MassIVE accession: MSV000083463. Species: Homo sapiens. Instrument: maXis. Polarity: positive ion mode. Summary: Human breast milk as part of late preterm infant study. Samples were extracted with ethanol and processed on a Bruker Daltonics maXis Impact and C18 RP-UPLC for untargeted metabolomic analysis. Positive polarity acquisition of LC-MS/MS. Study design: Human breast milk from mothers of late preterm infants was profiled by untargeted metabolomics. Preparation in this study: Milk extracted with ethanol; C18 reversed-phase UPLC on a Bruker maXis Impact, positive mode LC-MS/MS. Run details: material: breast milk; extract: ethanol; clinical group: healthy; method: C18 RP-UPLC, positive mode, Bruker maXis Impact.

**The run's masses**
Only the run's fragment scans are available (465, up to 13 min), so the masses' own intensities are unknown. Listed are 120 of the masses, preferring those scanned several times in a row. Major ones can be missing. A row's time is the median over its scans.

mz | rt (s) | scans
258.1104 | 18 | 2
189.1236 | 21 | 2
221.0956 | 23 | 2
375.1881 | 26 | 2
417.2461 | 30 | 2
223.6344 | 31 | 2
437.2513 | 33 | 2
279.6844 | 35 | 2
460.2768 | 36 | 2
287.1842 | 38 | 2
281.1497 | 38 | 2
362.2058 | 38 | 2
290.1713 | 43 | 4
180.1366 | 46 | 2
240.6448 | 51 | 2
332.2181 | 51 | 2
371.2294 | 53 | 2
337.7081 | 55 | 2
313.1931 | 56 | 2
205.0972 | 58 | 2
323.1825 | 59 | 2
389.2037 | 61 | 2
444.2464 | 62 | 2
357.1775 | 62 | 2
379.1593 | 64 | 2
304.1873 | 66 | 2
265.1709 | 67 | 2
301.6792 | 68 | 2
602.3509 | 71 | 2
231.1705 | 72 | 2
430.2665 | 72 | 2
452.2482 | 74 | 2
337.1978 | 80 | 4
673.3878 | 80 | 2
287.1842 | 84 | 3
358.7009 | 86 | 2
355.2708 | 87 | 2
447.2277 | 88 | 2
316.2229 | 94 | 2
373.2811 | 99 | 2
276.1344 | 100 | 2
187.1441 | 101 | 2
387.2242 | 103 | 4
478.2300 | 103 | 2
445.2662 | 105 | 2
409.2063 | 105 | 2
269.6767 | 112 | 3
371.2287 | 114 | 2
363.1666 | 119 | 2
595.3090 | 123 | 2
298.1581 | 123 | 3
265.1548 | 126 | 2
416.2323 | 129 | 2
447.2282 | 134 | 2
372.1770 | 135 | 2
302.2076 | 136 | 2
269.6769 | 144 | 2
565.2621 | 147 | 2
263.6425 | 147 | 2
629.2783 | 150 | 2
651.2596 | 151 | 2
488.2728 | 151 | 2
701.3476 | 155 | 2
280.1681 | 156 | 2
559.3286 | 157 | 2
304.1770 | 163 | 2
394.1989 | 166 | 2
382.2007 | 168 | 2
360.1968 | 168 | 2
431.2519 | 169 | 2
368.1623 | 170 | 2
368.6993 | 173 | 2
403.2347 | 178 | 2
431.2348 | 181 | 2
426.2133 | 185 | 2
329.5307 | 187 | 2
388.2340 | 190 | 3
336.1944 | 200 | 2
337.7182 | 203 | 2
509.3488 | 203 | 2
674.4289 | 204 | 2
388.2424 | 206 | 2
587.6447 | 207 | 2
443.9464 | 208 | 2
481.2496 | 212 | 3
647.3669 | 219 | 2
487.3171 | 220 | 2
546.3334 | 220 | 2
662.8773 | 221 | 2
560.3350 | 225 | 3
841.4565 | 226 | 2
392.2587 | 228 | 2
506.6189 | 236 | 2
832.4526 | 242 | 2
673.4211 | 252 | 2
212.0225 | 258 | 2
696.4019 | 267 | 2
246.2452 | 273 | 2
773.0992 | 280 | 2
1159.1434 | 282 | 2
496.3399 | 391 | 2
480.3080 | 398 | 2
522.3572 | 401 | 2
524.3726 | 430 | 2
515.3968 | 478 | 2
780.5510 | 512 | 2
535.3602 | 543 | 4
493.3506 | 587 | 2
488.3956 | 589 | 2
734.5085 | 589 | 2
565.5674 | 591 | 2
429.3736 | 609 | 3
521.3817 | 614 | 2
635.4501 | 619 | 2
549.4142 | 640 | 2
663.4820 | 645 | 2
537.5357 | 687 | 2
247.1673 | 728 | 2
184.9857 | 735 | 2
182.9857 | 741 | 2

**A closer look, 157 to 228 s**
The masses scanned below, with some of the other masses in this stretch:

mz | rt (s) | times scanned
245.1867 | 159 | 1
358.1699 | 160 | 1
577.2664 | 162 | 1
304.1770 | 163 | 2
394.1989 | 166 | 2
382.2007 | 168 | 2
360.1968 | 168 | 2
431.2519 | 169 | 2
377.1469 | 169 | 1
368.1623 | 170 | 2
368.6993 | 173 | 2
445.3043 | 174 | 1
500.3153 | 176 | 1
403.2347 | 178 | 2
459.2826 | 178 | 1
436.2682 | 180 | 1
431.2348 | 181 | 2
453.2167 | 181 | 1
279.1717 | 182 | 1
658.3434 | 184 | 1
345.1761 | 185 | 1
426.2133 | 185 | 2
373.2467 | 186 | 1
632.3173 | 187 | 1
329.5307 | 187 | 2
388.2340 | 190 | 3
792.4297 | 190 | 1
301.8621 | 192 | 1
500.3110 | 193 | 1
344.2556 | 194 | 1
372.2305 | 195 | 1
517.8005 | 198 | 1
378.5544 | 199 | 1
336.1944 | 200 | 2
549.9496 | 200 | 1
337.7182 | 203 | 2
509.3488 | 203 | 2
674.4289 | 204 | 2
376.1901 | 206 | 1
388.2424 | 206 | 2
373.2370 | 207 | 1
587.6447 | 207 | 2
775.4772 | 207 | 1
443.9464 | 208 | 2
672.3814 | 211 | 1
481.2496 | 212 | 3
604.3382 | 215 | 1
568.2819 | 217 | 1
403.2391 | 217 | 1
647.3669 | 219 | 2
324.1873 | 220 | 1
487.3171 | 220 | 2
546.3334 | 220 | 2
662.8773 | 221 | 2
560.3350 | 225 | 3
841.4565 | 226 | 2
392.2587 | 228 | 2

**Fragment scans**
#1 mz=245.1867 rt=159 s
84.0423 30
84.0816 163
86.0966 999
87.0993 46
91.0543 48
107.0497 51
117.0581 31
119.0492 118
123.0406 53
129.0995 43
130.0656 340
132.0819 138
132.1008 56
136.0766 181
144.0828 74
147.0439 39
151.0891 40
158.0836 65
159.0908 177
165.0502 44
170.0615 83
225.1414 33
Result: C12H25N2O3+; most likely C12H24N2O3 as [M+H]+. No structure assigned. Confidence 0.92.
Peak formulas, by exact mass:
m/z 130.0656 C9H8N+
m/z 119.0492 C8H7O+
m/z 107.0497 C7H7O+
m/z 91.0543 C7H7+
m/z 86.0966 C5H12N+ loss of C7H13NO3
m/z 84.0816 C5H10N+ loss of C7H15NO3
Possible structures for C12H24N2O3 [M+H]+ (probability):
Leucylleucine, CC(C)CC(N)C(=O)NC(CC(C)C)C(=O)O (0.11)
H-Leu-Ile-OH, CCC(C)C(NC(=O)C(N)CC(C)C)C(=O)O (0.11)
H-Ile-Leu-OH, CCC(C)C(N)C(=O)NC(CC(C)C)C(=O)O (0.04)
none of these (0.74)

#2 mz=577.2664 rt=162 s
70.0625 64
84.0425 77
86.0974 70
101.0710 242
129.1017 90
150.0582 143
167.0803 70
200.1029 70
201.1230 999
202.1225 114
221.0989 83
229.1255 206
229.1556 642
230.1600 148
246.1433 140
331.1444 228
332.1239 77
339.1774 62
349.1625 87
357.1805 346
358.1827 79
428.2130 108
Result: Low-mass fragments fit 101.0710 C4H9N2O+, 86.0974 C5H12N+.

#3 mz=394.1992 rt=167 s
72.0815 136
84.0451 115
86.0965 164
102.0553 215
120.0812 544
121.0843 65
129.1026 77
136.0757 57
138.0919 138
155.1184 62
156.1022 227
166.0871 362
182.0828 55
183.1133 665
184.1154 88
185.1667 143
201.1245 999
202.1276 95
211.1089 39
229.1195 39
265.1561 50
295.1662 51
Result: Putatively Glu-Val-Phe (C19H27N3O6, [M+H]+): CC(C)C(NC(=O)C(N)CCC(=O)O)C(=O)NC(Cc1ccccc1)C(=O)O.
Peak formulas, by exact mass:
m/z 265.1561 C14H21N2O3+ (piece *NC(C(=O)NC(Cc1ccccc1)C(=O)O)C(C)C)
m/z 229.1195 C10H17N2O4+ (piece *C(=O)C(NC(=O)C(N)CCC(=O)O)C(C)C)
m/z 211.1089 C10H15N2O3+ loss of C9H13NO3
m/z 201.1245 C9H17N2O3+ (piece *C(NC(=O)C(N)CCC(=O)O)C(C)C)
m/z 183.1133 C9H15N2O2+
m/z 166.0871 C9H12NO2+ (piece *NC(Cc1ccccc1)C(=O)O)
m/z 156.1022 C8H14NO2+
m/z 155.1184 C8H15N2O+
m/z 138.0919 C8H12NO+
m/z 136.0757 C8H10NO+
m/z 120.0812 C8H10N+ phenylalanine immonium
m/z 102.0553 C4H8NO2+ (piece *C(N)CCC(=O)O)
m/z 86.0965 C5H12N+
m/z 84.0451 C4H6NO+
m/z 72.0815 C4H10N+ valine immonium

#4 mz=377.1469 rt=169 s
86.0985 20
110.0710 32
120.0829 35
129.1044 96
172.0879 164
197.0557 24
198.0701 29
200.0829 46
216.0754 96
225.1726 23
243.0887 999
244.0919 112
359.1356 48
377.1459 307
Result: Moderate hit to Riboflavin, Cc1cc2nc3c(=O)[nH]c(=O)nc-3n(CC(O)C(O)C(O)CO)c2cc1C; C17H20N4O6 as [M+H]+. The formula is firmer than the structure.
Peak formulas, by exact mass:
m/z 377.1459 C17H21N4O6+ (precursor)
m/z 359.1356 C17H19N4O5+ loss of H2O
m/z 243.0887 C12H11N4O2+ loss of C5H10O4
m/z 200.0829 C11H10N3O+ loss of C6H11NO5
m/z 172.0879 C10H10N3+

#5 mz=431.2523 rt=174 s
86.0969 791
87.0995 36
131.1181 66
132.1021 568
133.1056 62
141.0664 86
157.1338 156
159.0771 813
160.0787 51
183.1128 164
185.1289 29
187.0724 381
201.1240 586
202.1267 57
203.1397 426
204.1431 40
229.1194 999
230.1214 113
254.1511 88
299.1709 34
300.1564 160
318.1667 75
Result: C19H35N4O7+; most likely C19H34N4O7 as [M+H]+. No structure assigned. Confidence 1.00.
Peak formulas, by exact mass:
m/z 318.1667 C13H24N3O6+ loss of C6H11NO
m/z 300.1564 C13H22N3O5+ loss of C6H13NO2
m/z 254.1511 C12H20N3O3+ loss of C7H15NO4
m/z 229.1194 C10H17N2O4+
m/z 203.1397 C9H19N2O3+
m/z 201.1240 C9H17N2O3+
m/z 187.0724 C7H11N2O4+
m/z 183.1128 C9H15N2O2+
m/z 159.0771 C6H11N2O3+
m/z 157.1338 C8H17N2O+
m/z 141.0664 C6H9N2O2+
m/z 132.1021 C6H14NO2+
m/z 131.1181 C6H15N2O+
m/z 86.0969 C5H12N+

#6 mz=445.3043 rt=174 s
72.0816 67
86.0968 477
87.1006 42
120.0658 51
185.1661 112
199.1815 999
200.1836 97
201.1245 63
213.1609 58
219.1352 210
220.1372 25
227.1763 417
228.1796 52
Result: C21H41N4O6+; most likely C21H40N4O6 as [M+H]+. No structure assigned. Confidence 0.99.
Peak formulas, by exact mass:
m/z 227.1763 C12H23N2O2+
m/z 219.1352 C9H19N2O4+
m/z 213.1609 C11H21N2O2+
m/z 201.1245 C9H17N2O3+
m/z 199.1815 C11H23N2O+
m/z 120.0658 C4H10NO3+
m/z 86.0968 C5H12N+
m/z 72.0816 C4H10N+

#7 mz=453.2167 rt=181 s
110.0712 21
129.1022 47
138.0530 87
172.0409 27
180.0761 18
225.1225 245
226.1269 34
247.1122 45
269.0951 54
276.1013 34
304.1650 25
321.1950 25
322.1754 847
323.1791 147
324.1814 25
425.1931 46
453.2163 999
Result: C19H34N4NaO5S+; most likely C19H34N4O5S as [M+Na]+. No structure assigned. Another ion of the same compound would help confirm this. Confidence 0.81.
Peak formulas, by exact mass:
m/z 453.2163 C19H34N4NaO5S+ (precursor)
m/z 276.1013 C10H18N3O4S+ loss of C9H16NNaO
m/z 269.0951 C12H17N2O3S+ loss of C7H17N2NaO2
m/z 225.1225 C11H17N2O3+
m/z 138.0530 C5H9NNaO2+

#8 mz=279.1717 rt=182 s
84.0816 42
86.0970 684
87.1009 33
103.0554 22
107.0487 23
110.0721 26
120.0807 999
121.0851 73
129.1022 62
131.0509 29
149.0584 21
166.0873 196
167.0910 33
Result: H-Leu-Phe-OH, C15H22N2O3, [M+H]+, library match (level 2). SMILES CC(C)CC(N)C(=O)NC(Cc1ccccc1)C(=O)O Regioisomers cannot be ruled out by MS2.
Peak formulas, by exact mass:
m/z 166.0873 C9H12NO2+ loss of C6H11NO
m/z 120.0807 C8H10N+ loss of C7H13NO3
m/z 86.0970 C5H12N+ loss of C10H11NO3
m/z 84.0816 C5H10N+ loss of C10H13NO3

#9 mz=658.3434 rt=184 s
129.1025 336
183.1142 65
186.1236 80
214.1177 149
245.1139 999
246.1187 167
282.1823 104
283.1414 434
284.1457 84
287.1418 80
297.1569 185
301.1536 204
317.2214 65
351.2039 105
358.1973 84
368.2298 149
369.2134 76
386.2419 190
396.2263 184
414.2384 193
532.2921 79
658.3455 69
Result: C28H48N7O11+; most likely C28H47N7O11 as [M+H]+. No structure assigned. This scan alone may not settle the call. Confidence 0.89.
Peak formulas, by exact mass:
m/z 658.3455 C28H48N7O11+ (precursor)
m/z 532.2921 C18H42N7O11+ loss of C10H6
m/z 414.2384 C23H32N3O4+
m/z 351.2039 C17H27N4O4+
m/z 317.2214 C19H29N2O2+
m/z 297.1569 C13H21N4O4+
m/z 282.1823 C14H24N3O3+
m/z 186.1236 C8H16N3O2+

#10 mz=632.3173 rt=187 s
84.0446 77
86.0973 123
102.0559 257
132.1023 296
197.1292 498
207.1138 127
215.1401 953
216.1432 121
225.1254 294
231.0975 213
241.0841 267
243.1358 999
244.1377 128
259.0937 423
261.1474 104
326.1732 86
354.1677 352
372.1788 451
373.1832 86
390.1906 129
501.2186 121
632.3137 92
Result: C27H46N5O12+; most likely C27H45N5O12 as [M+H]+. No structure assigned. Confidence 0.99.
Peak formulas, by exact mass:
m/z 632.3137 C27H46N5O12+ (precursor)
m/z 501.2186 C21H33N4O10+ loss of C6H13NO2
m/z 390.1906 C21H28NO6+
m/z 259.0937 C10H15N2O6+
m/z 243.1358 C14H17N3O+•
m/z 241.0841 C13H11N3O2+•
m/z 231.0975 C9H15N2O5+
m/z 225.1254 C14H15N3+•
m/z 215.1401 C10H19N2O3+
m/z 207.1138 C11H15N2O2+
m/z 197.1292 C10H17N2O2+
m/z 132.1023 C6H14NO2+
m/z 102.0559 C4H8NO2+
m/z 86.0973 C5H12N+
m/z 84.0446 C4H6NO+

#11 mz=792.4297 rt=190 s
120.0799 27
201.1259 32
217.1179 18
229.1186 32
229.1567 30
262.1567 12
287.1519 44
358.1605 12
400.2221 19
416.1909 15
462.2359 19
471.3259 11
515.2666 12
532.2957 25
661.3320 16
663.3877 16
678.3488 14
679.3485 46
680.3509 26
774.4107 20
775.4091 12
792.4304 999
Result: Mass differences fit C5H7NO3 to 663.3877. Low-mass fragments fit 120.0799 C8H10N+. Possible markers: 120.0799 (phenylalanine immonium).

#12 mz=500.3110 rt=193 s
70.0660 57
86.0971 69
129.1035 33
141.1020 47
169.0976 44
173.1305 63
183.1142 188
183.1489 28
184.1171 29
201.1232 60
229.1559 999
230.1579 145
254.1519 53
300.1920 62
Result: Low-mass fragments fit 86.0971 C5H12N+, 70.0660 C4H8N+.

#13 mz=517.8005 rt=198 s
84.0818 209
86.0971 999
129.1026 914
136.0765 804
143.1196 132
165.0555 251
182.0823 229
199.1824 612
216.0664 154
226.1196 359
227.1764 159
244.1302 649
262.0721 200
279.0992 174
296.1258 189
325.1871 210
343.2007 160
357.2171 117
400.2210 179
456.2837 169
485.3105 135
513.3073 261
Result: Low-mass fragments fit 136.0765 C8H10NO+, 86.0971 C5H12N+. Possible markers: 136.0765 (tyrosine immonium), 86.0971 (leucine or isoleucine immonium).

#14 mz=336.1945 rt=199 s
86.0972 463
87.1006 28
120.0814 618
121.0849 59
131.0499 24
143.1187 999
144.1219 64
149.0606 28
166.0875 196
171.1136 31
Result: C17H26N3O4+; most likely C17H25N3O4 as [M+H]+. No structure assigned. Confidence 0.98.
Peak formulas, by exact mass:
m/z 143.1187 C7H15N2O+ loss of C10H11NO3
m/z 120.0814 C8H10N+
m/z 86.0972 C5H12N+
Possible structures for C17H25N3O4 [M+H]+ (probability):
Gly-Leu-Phe, CC(C)CC(NC(=O)CN)C(=O)NC(Cc1ccccc1)C(=O)O (0.20)
Leu-Gly-Phe, CC(C)CC(N)C(=O)NCC(=O)NC(Cc1ccccc1)C(=O)O (0.05)
Val-Ala-Phe, CC(NC(=O)C(N)C(C)C)C(=O)NC(Cc1ccccc1)C(=O)O (0.04)
none of these (0.71)

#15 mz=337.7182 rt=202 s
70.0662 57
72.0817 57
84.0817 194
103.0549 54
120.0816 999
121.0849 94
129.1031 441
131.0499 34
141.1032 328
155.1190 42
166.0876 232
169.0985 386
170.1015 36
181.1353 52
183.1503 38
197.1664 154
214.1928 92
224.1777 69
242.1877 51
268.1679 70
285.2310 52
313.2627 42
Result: Low-mass fragments fit 120.0816 C8H10N+, 103.0549 C8H7+, 84.0817 C5H10N+, 72.0817 C4H10N+. Possible markers: 120.0816 (phenylalanine immonium), 84.0817 (lysine or pipecolate immonium).

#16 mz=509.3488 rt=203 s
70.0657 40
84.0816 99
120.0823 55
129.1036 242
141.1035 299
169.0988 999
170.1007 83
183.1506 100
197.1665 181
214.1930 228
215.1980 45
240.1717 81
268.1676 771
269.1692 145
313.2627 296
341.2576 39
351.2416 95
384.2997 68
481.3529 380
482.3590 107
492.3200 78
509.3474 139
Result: Mass differences fit CO to 481.3529. Low-mass fragments fit 84.0816 C5H10N+.

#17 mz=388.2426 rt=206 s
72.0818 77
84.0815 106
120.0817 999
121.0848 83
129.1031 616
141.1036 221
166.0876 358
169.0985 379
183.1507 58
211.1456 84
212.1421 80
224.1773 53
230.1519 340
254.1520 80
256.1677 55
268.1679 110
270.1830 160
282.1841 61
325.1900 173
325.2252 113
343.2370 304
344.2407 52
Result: Low-mass fragments fit 120.0817 C8H10N+, 84.0815 C5H10N+. Possible markers: 120.0817 (phenylalanine immonium).

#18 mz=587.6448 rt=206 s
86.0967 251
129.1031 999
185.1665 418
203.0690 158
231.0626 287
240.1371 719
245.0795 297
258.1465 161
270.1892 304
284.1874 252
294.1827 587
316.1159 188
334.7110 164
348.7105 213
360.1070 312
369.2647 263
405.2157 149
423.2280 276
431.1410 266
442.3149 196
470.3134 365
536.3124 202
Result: Low-mass fragments fit 86.0967 C5H12N+. Possible markers: 86.0967 (leucine or isoleucine immonium).

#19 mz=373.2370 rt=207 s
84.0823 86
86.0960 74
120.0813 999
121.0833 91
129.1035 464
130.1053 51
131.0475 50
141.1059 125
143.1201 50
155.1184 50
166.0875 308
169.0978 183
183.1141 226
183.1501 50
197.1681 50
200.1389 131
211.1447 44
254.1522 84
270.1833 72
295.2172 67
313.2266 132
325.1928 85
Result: Low-mass fragments fit 155.1184 C8H15N2O+, 120.0813 C8H10N+, 86.0960 C5H12N+. Possible markers: 120.0813 (phenylalanine immonium).

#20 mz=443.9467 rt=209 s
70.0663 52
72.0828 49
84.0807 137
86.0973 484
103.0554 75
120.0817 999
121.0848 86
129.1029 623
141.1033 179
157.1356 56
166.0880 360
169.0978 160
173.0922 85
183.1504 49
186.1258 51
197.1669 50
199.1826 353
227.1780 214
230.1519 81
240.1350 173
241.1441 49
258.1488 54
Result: Low-mass fragments fit 173.0922 C7H13N2O3+, 120.0817 C8H10N+, 86.0973 C5H12N+, 84.0807 C5H10N+. Possible markers: 120.0817 (phenylalanine immonium), 86.0973 (leucine or isoleucine immonium).

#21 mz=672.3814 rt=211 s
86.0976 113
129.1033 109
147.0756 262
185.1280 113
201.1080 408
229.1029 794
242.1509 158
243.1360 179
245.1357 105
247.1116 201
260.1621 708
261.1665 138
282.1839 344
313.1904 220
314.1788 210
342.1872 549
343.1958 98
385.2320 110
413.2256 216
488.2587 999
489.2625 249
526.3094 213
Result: Low-mass fragments fit 147.0756 C5H11N2O3+.

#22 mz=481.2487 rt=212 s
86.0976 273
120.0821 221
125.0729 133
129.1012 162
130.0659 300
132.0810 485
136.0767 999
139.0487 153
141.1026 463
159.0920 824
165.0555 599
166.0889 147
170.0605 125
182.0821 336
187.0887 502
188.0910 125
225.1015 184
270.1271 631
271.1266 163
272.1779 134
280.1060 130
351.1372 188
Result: Low-mass fragments fit 159.0920 C10H11N2+, 141.1026 C7H13N2O+, 132.0810 C9H10N+, 130.0659 C9H8N+. Possible markers: 159.0920 (tryptophan immonium), 130.0659 (indole methylene).

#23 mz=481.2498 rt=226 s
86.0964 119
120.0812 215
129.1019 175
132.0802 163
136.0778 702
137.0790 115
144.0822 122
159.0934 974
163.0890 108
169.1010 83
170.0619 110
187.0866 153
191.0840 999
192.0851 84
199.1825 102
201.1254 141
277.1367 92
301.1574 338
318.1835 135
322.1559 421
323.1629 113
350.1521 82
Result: Low-mass fragments fit 169.1010 C13H13+, 132.0802 C9H10N+, 120.0812 C8H10N+, 86.0964 C5H12N+. Possible markers: 120.0812 (phenylalanine immonium).

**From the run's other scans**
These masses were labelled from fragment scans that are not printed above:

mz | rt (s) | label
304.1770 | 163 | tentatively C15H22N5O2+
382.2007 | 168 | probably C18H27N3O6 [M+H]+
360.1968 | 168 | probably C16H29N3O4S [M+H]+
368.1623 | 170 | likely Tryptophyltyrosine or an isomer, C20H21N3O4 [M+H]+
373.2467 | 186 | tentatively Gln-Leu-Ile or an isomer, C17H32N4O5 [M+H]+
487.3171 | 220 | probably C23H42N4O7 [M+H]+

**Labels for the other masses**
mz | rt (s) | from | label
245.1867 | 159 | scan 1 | probably C12H24N2O3 [M+H]+
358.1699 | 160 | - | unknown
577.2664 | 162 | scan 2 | unknown
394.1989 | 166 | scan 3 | putatively Glu-Val-Phe, C19H27N3O6 [M+H]+
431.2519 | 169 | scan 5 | probably C19H34N4O7 [M+H]+
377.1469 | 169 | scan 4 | tentatively Riboflavin or an isomer, C17H20N4O6 [M+H]+
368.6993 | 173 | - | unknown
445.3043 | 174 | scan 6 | probably C21H40N4O6 [M+H]+
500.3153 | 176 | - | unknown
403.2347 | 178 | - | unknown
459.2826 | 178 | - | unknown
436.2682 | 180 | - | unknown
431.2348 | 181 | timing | probably [M+H]+ of the molecule that gives 453.2167 (C19H34N4O5S)
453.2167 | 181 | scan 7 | probably C19H34N4O5S [M+Na]+
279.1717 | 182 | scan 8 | putatively H-Leu-Phe-OH or an isomer, C15H22N2O3 [M+H]+
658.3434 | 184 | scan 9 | probably C28H47N7O11 [M+H]+
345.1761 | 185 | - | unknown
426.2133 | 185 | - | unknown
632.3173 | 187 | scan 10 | probably C27H45N5O12 [M+H]+
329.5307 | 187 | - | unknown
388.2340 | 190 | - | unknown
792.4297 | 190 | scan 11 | unknown
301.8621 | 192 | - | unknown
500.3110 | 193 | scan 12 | unknown
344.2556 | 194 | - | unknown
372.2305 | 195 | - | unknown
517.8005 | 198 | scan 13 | unknown
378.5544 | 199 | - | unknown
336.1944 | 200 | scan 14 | probably C17H25N3O4 [M+H]+
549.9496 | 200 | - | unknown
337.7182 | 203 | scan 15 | unknown
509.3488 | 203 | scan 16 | unknown
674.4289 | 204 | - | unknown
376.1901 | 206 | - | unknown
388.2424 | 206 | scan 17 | unknown
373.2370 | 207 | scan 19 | unknown
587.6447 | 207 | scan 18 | unknown
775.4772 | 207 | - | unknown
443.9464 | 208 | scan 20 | unknown
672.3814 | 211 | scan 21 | unknown
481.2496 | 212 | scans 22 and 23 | unknown
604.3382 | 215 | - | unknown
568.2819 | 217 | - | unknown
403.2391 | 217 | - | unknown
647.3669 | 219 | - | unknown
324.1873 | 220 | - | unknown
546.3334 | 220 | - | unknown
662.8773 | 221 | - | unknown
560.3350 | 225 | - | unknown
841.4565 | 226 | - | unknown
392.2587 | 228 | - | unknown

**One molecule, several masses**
- At 181 s, 2 masses probably come from one molecule, C19H34N4O5S: 453.2167 [M+Na]+ and 431.2348 [M+H]+.